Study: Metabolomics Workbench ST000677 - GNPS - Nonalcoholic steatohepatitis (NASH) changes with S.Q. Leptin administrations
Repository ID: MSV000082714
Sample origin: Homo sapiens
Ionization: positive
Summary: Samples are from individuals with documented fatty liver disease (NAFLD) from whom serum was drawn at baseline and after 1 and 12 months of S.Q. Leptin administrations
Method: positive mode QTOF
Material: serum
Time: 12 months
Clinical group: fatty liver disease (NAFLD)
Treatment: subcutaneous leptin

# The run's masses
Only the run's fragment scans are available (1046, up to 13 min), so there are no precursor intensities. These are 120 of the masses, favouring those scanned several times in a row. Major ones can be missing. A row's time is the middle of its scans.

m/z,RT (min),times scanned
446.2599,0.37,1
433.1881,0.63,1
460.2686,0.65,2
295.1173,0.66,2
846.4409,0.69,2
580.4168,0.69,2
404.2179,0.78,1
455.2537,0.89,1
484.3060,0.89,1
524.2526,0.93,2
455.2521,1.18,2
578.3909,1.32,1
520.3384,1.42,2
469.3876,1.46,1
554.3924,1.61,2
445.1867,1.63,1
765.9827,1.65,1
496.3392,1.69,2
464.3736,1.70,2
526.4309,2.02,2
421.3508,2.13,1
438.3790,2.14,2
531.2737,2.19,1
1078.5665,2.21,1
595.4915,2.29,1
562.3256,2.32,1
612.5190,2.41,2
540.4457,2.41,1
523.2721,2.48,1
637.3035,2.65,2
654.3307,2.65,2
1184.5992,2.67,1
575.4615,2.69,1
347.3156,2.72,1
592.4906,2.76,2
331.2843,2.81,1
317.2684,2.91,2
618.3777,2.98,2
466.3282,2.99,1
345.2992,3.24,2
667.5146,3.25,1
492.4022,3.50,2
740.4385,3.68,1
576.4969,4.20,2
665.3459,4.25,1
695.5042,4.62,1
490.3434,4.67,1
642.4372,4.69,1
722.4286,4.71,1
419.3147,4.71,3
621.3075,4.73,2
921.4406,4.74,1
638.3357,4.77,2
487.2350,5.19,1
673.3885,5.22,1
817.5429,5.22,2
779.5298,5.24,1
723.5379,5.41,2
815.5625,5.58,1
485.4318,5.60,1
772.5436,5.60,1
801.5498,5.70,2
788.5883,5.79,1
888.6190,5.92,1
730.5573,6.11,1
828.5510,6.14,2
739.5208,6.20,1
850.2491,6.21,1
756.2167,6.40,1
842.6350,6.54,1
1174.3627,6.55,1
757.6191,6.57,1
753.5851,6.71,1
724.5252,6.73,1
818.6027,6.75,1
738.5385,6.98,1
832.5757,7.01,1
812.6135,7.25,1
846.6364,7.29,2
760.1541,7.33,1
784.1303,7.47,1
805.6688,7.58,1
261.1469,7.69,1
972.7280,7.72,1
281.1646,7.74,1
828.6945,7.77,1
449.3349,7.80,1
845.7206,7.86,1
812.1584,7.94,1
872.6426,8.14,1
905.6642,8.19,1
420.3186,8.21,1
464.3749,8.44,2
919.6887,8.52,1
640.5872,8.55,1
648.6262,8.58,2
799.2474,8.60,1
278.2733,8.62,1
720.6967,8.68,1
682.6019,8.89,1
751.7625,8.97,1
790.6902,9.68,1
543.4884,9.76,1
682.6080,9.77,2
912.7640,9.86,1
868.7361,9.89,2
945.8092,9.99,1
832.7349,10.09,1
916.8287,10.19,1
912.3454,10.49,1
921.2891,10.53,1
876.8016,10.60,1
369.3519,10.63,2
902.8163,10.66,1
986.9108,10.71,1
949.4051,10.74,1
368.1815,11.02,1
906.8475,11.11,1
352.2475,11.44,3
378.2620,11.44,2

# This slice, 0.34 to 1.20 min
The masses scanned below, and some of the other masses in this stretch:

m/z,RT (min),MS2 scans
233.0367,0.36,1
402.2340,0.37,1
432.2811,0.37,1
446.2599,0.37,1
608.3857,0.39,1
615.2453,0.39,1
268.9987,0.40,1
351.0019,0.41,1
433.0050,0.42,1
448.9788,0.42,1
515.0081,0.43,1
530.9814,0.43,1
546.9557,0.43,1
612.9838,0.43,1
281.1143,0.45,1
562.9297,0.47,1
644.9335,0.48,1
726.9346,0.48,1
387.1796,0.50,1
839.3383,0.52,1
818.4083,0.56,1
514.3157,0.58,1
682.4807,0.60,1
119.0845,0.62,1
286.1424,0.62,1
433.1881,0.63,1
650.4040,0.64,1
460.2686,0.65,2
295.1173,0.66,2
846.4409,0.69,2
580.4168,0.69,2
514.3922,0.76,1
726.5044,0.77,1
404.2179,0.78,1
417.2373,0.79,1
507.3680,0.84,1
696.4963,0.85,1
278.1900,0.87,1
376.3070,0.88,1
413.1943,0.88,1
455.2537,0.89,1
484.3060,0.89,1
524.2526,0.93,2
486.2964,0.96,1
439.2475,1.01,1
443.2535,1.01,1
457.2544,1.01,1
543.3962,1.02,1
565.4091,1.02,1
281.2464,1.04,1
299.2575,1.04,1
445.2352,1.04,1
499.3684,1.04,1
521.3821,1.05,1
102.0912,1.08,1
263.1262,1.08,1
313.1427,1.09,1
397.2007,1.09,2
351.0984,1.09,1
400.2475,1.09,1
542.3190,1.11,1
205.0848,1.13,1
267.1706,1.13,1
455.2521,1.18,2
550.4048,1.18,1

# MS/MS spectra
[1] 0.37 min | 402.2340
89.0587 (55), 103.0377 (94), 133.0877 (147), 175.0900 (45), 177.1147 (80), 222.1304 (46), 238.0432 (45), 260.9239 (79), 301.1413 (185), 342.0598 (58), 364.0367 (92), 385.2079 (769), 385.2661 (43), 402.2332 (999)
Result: Ion formula probably C20H33N3NaO4+. Confidence 0.53.
Peak formulas, by exact mass:
  402.2332 precursor
  385.2079 C20H30N2NaO4+ (loss of NH3)
  301.1413 C16H22NaO4+

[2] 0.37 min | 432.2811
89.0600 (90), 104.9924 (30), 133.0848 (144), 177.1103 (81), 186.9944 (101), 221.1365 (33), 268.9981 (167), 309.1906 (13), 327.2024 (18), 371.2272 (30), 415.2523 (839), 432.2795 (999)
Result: Likely Nonaethylene glycol, OCCOCCOCCOCCOCCOCCOCCOCCOCCO (C18H38O10, [M+NH4]+). Confidence 0.84. Likely class: Organooxygen compounds.
Possible structures for C18H38O10 [M+NH4]+ (probability):
  Nonaethylene glycol, OCCOCCOCCOCCOCCOCCOCCOCCOCCO, p=84%
  not listed, p=16%
Peak formulas, by exact mass:
  432.2795 precursor
  415.2523 C18H39O10+ (loss of NH3)
  133.0848 C6H13O3+ (*CCOCCOCCO)
  89.0600 C4H9O2+ (*CCOCCO)

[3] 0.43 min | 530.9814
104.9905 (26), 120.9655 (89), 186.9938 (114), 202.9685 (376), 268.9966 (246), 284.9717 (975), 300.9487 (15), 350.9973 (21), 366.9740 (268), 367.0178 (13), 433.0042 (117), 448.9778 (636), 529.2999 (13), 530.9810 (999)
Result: Reads as inorganic or metal-containing ion. Confidence 0.80.

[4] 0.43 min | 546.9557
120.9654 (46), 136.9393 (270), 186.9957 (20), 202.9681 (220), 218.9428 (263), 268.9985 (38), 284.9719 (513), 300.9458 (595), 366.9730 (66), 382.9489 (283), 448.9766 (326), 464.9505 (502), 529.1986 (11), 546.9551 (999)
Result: Reads as inorganic or metal-containing ion. Confidence 0.80.

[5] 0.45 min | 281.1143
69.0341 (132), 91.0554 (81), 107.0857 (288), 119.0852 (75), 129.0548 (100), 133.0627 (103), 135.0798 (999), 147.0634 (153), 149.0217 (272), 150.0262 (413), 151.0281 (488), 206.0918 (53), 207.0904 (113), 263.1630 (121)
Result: Ion formula probably C13H17N2O5+. The call may need more than this one scan. Confidence 0.63.
Possible structures for C13H16N2O5 [M+H]+ (probability):
  H-phe-asp-oh, NC(Cc1ccccc1)C(=O)NC(CC(=O)O)C(=O)O, p=40%
  not listed, p=60%
Peak formulas, by exact mass:
  135.0798 C9H11O+
  129.0548 C6H9O3+
  119.0852 C9H11+
  107.0857 C8H11+
  69.0341 C4H5O+

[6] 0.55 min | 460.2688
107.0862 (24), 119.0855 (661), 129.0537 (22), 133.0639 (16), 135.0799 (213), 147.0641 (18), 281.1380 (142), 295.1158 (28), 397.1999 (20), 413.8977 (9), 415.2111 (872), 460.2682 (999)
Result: Ion formula probably C26H38NO6+. Confidence 0.59.
Peak formulas, by exact mass:
  460.2682 precursor
  415.2111 C24H31O6+ (loss of C2H7N)
  281.1380 C15H21O5+
  135.0799 C9H11O+
  119.0855 C9H11+

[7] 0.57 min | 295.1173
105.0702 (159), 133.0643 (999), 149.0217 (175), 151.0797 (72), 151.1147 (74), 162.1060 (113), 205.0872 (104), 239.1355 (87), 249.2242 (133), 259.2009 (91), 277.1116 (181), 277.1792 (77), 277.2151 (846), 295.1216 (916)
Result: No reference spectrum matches. No confident formula. Precursor loses C6H10O5 to 133.0643. By mass alone: 105.0702 C8H9+.

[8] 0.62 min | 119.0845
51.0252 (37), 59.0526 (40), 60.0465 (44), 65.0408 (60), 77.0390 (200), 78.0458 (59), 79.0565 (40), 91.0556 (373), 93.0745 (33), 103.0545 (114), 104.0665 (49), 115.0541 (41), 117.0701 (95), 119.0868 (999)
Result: Ion formula probably C9H11+. Possibly formed in the source.

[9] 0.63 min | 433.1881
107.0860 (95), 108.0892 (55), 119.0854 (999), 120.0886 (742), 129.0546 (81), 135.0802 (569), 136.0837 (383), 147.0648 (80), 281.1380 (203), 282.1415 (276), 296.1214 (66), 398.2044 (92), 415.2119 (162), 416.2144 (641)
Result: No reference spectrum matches. No confident formula. By mass alone: 119.0854 C9H11+, 107.0860 C8H11+.

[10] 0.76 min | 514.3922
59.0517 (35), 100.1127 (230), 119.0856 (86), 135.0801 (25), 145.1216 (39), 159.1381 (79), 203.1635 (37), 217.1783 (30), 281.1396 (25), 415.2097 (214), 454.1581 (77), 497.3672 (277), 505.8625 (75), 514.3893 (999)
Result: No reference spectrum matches. No confident formula. Precursor loses NH3 to 497.3672. By mass alone: 119.0856 C9H11+, 100.1127 C6H14N+.

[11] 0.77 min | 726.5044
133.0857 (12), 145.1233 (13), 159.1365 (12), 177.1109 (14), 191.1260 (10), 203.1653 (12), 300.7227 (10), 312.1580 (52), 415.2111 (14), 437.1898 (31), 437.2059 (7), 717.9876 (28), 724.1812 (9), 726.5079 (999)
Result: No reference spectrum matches. No confident formula.

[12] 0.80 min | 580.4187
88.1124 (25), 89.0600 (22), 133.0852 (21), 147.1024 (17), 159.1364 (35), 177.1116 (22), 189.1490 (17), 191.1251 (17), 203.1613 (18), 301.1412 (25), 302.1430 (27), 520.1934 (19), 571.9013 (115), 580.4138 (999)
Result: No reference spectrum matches. No confident formula. By mass alone: 89.0600 C4H9O2+, 88.1124 C5H14N+. Possible markers: 89.0600 (polyethylene glycol unit).

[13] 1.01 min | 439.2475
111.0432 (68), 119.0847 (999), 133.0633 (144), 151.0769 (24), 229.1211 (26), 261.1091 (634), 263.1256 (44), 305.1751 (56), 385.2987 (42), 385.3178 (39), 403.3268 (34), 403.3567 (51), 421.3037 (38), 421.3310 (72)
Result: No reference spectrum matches. Candidate ion formulas, none certain: C25H36NaO5+ 0.10. By mass alone: 119.0847 C9H11+.

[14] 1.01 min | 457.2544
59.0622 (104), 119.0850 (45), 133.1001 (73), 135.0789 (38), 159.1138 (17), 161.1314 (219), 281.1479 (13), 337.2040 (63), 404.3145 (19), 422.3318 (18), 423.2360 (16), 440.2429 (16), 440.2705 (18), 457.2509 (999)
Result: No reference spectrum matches. No confident formula. By mass alone: 119.0850 C9H11+.

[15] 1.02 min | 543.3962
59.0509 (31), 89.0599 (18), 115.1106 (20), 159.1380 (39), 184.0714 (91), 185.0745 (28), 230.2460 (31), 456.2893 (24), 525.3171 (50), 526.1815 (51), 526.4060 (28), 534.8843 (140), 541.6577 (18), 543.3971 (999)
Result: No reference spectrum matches. No confident formula. By mass alone: 89.0599 C4H9O2+.

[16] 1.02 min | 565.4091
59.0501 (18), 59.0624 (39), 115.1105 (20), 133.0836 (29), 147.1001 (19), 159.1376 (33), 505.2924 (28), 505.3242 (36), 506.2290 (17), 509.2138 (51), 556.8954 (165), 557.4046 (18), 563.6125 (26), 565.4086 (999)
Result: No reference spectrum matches. No confident formula. By mass alone: 59.0501 C3H7O+.

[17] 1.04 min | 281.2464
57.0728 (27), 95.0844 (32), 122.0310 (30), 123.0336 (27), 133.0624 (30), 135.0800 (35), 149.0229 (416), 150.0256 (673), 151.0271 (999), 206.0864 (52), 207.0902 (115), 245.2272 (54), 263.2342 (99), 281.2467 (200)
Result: Ion formula probably C18H33O2+. This ion alone may not settle the call. Some main peaks are unassigned, so the spectrum may be mixed.

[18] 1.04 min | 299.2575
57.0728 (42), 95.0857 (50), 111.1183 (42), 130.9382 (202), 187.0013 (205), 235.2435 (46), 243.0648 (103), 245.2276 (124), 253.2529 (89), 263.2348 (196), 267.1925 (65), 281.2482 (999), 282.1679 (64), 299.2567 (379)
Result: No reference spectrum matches. Candidate ion formulas, none certain: C18H35O3+ 0.91. If C18H35O3+: assigned product ions: 281.2482 C18H33O2+, 263.2348 C18H31O+, 253.2529 C17H33O+, 245.2276 C18H29+, 95.0857 C7H11+. Precursor loses H2O to 281.2482, 3 H2O to 245.2276.

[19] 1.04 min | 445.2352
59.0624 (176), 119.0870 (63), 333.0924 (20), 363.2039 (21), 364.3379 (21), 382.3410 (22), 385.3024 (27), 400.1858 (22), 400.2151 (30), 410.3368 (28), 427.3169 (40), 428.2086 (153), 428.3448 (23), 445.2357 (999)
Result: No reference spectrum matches. No confident formula. Precursor loses NH3 to 428.2086, CH3NO to 400.2151.

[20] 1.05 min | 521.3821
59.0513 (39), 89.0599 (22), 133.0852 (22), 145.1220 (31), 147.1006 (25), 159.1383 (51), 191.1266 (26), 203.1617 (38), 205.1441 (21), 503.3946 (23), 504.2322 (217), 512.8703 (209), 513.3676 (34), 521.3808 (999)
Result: Ion formula probably C29H54NaO6+. The call may need more than this one scan.

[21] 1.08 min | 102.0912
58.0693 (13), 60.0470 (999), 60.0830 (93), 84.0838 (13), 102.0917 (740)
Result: Ion formula probably C5H12NO+.

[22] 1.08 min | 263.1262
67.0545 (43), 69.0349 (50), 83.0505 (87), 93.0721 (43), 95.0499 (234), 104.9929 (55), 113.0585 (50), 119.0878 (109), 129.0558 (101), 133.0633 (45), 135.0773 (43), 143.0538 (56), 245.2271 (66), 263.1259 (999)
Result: Ion formula probably C15H19O4+.

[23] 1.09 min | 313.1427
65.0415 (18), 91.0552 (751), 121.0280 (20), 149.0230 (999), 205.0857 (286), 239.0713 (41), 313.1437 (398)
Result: Likely Benzyl butyl phthalate, CCCCOC(=O)c1ccccc1C(=O)OCc1ccccc1 or a close isomer (C19H20O4, [M+H]+). Confidence 0.81.
Possible structures for C19H20O4 [M+H]+ (probability):
  Benzyl butyl phthalate, CCCCOC(=O)c1ccccc1C(=O)OCc1ccccc1, p=45%
  not listed, p=55%
Peak formulas, by exact mass:
  313.1437 precursor
  239.0713 C15H11O3+ (loss of C4H10O)
  205.0857 C12H13O3+
  149.0230 C8H5O3+
  91.0552 C7H7+

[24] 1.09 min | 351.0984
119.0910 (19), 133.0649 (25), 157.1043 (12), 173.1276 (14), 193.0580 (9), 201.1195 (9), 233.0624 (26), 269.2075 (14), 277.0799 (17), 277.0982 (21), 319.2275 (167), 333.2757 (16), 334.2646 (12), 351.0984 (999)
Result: Comes out with scan 23, and the two masses fit one molecule, C19H20O4, as [M+H]+ there and [M+K]+ here. The ion is then C19H20KO4+.

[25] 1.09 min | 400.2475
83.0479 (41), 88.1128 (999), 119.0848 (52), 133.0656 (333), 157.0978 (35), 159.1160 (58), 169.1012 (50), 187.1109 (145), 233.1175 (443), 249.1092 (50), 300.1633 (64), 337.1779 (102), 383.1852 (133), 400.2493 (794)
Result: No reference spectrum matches. No confident formula. By mass alone: 119.0848 C9H11+, 88.1128 C5H14N+.

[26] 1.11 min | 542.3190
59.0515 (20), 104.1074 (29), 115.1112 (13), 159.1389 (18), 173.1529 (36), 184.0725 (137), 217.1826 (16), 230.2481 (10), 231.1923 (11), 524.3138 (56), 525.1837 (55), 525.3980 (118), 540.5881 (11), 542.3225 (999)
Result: Probably LPC 20:5, C28H48NO7P, as [M+H]+. Confidence 0.79.
Peak formulas, by exact mass:
  542.3225 precursor
  524.3138 C28H47NO6P+ (loss of H2O)
  230.2481 C14H32NO+
  217.1826 C15H23N+•
  184.0725 C5H15NO4P+
  173.1529 C10H21O2+
  159.1389 C9H19O2+
  115.1112 C7H15O+
  104.1074 C5H14NO+

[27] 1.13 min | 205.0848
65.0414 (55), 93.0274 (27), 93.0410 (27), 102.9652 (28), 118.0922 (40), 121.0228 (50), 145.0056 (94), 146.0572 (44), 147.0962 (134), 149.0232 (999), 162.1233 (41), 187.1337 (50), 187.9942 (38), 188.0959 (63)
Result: Likely formula C12H12O3 ([M+H]+, ion C12H13O3+). Confidence 0.73.
Peak formulas, by exact mass:
  149.0232 C8H5O3+ (loss of C4H8)

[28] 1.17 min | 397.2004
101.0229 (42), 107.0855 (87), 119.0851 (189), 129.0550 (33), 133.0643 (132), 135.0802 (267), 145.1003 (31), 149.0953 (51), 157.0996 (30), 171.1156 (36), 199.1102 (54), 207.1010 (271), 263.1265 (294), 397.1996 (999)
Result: Ion formula probably C24H29O5+. Confidence 0.58.
Possible structures for C24H30O6 [M+H-H2O]+ (probability):
  Dimethyldibenzylidene sorbitol, Cc1ccc(C2OC3COC(c4ccc(C)c(C)c4)OC3C(C(O)CO)O2)cc1C, p=10%
  Cc1cc(C)cc(C2OC3COC(c4cc(C)cc(C)c4)OC3C(C(O)CO)O2)c1, p=3%
  not listed, p=87%
Peak formulas, by exact mass:
  397.1996 precursor
  263.1265 C15H19O4+
  207.1010 C12H15O3+
  199.1102 C14H15O+
  171.1156 C13H15+
  149.0953 C10H13O+
  145.1003 C11H13+
  135.0802 C9H11O+
  133.0643 C9H9O+
  129.0550 C6H9O3+
  119.0851 C9H11+
  107.0855 C8H11+
  101.0229 C4H5O3+

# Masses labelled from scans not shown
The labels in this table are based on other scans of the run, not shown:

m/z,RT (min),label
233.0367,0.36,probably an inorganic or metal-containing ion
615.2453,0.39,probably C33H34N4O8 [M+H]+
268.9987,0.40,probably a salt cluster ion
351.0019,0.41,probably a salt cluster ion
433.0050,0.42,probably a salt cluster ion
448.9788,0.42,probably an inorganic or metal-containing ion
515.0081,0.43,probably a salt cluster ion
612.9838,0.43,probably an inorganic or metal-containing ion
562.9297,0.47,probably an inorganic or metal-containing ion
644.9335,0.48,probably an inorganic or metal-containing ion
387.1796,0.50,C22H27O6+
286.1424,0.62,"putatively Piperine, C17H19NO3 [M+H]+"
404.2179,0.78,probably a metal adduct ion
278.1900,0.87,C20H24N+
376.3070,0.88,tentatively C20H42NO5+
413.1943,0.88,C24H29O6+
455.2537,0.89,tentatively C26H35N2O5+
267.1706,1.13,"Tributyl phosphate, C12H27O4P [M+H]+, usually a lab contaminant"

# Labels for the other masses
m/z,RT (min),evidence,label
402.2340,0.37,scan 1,tentatively C20H33N3NaO4+
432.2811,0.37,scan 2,"likely Nonaethylene glycol, C18H38O10 [M+NH4]+, usually a lab contaminant"
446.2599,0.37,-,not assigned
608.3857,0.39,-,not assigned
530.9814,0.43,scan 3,probably an inorganic or metal-containing ion
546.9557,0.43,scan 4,probably an inorganic or metal-containing ion
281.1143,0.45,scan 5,tentatively C13H17N2O5+
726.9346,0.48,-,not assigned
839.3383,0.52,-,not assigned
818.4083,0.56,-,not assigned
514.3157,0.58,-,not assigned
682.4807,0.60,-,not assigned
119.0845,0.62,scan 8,tentatively C9H11+
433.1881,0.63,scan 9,not assigned
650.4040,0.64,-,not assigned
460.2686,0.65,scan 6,tentatively C26H38NO6+
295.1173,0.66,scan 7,not assigned
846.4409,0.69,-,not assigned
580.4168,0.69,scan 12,not assigned
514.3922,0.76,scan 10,not assigned
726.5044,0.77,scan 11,not assigned
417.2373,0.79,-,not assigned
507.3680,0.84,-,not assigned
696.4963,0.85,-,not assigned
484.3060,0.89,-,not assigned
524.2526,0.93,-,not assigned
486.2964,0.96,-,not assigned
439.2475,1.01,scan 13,not assigned
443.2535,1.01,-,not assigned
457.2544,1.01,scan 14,not assigned
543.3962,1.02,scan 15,not assigned
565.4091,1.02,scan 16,not assigned
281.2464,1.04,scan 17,tentatively C18H33O2+ (the spectrum may be mixed)
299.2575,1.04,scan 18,not assigned
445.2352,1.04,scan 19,not assigned
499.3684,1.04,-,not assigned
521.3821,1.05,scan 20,tentatively C29H54NaO6+
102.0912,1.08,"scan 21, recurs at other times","tentatively C5H12NO+ (perhaps background, or a peak's tail)"
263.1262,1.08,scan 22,tentatively C15H19O4+
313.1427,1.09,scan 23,"likely Benzyl butyl phthalate or an isomer, C19H20O4 [M+H]+, usually a lab contaminant"
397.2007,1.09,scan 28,tentatively C24H29O5+
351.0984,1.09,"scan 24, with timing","probably [M+K]+ of the molecule that gives 313.1427 (likely Benzyl butyl phthalate or an isomer), usually a lab contaminant"
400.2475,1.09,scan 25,not assigned
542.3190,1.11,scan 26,"likely LPC 20:5, C28H48NO7P [M+H]+"
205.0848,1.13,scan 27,probably C12H12O3 [M+H]+
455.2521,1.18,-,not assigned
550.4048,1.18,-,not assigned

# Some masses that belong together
- At 1.09 min, 2 masses probably come from one molecule, likely Benzyl butyl phthalate or an isomer (C19H20O4), usually a lab contaminant: 313.1427 [M+H]+ and 351.0984 [M+K]+.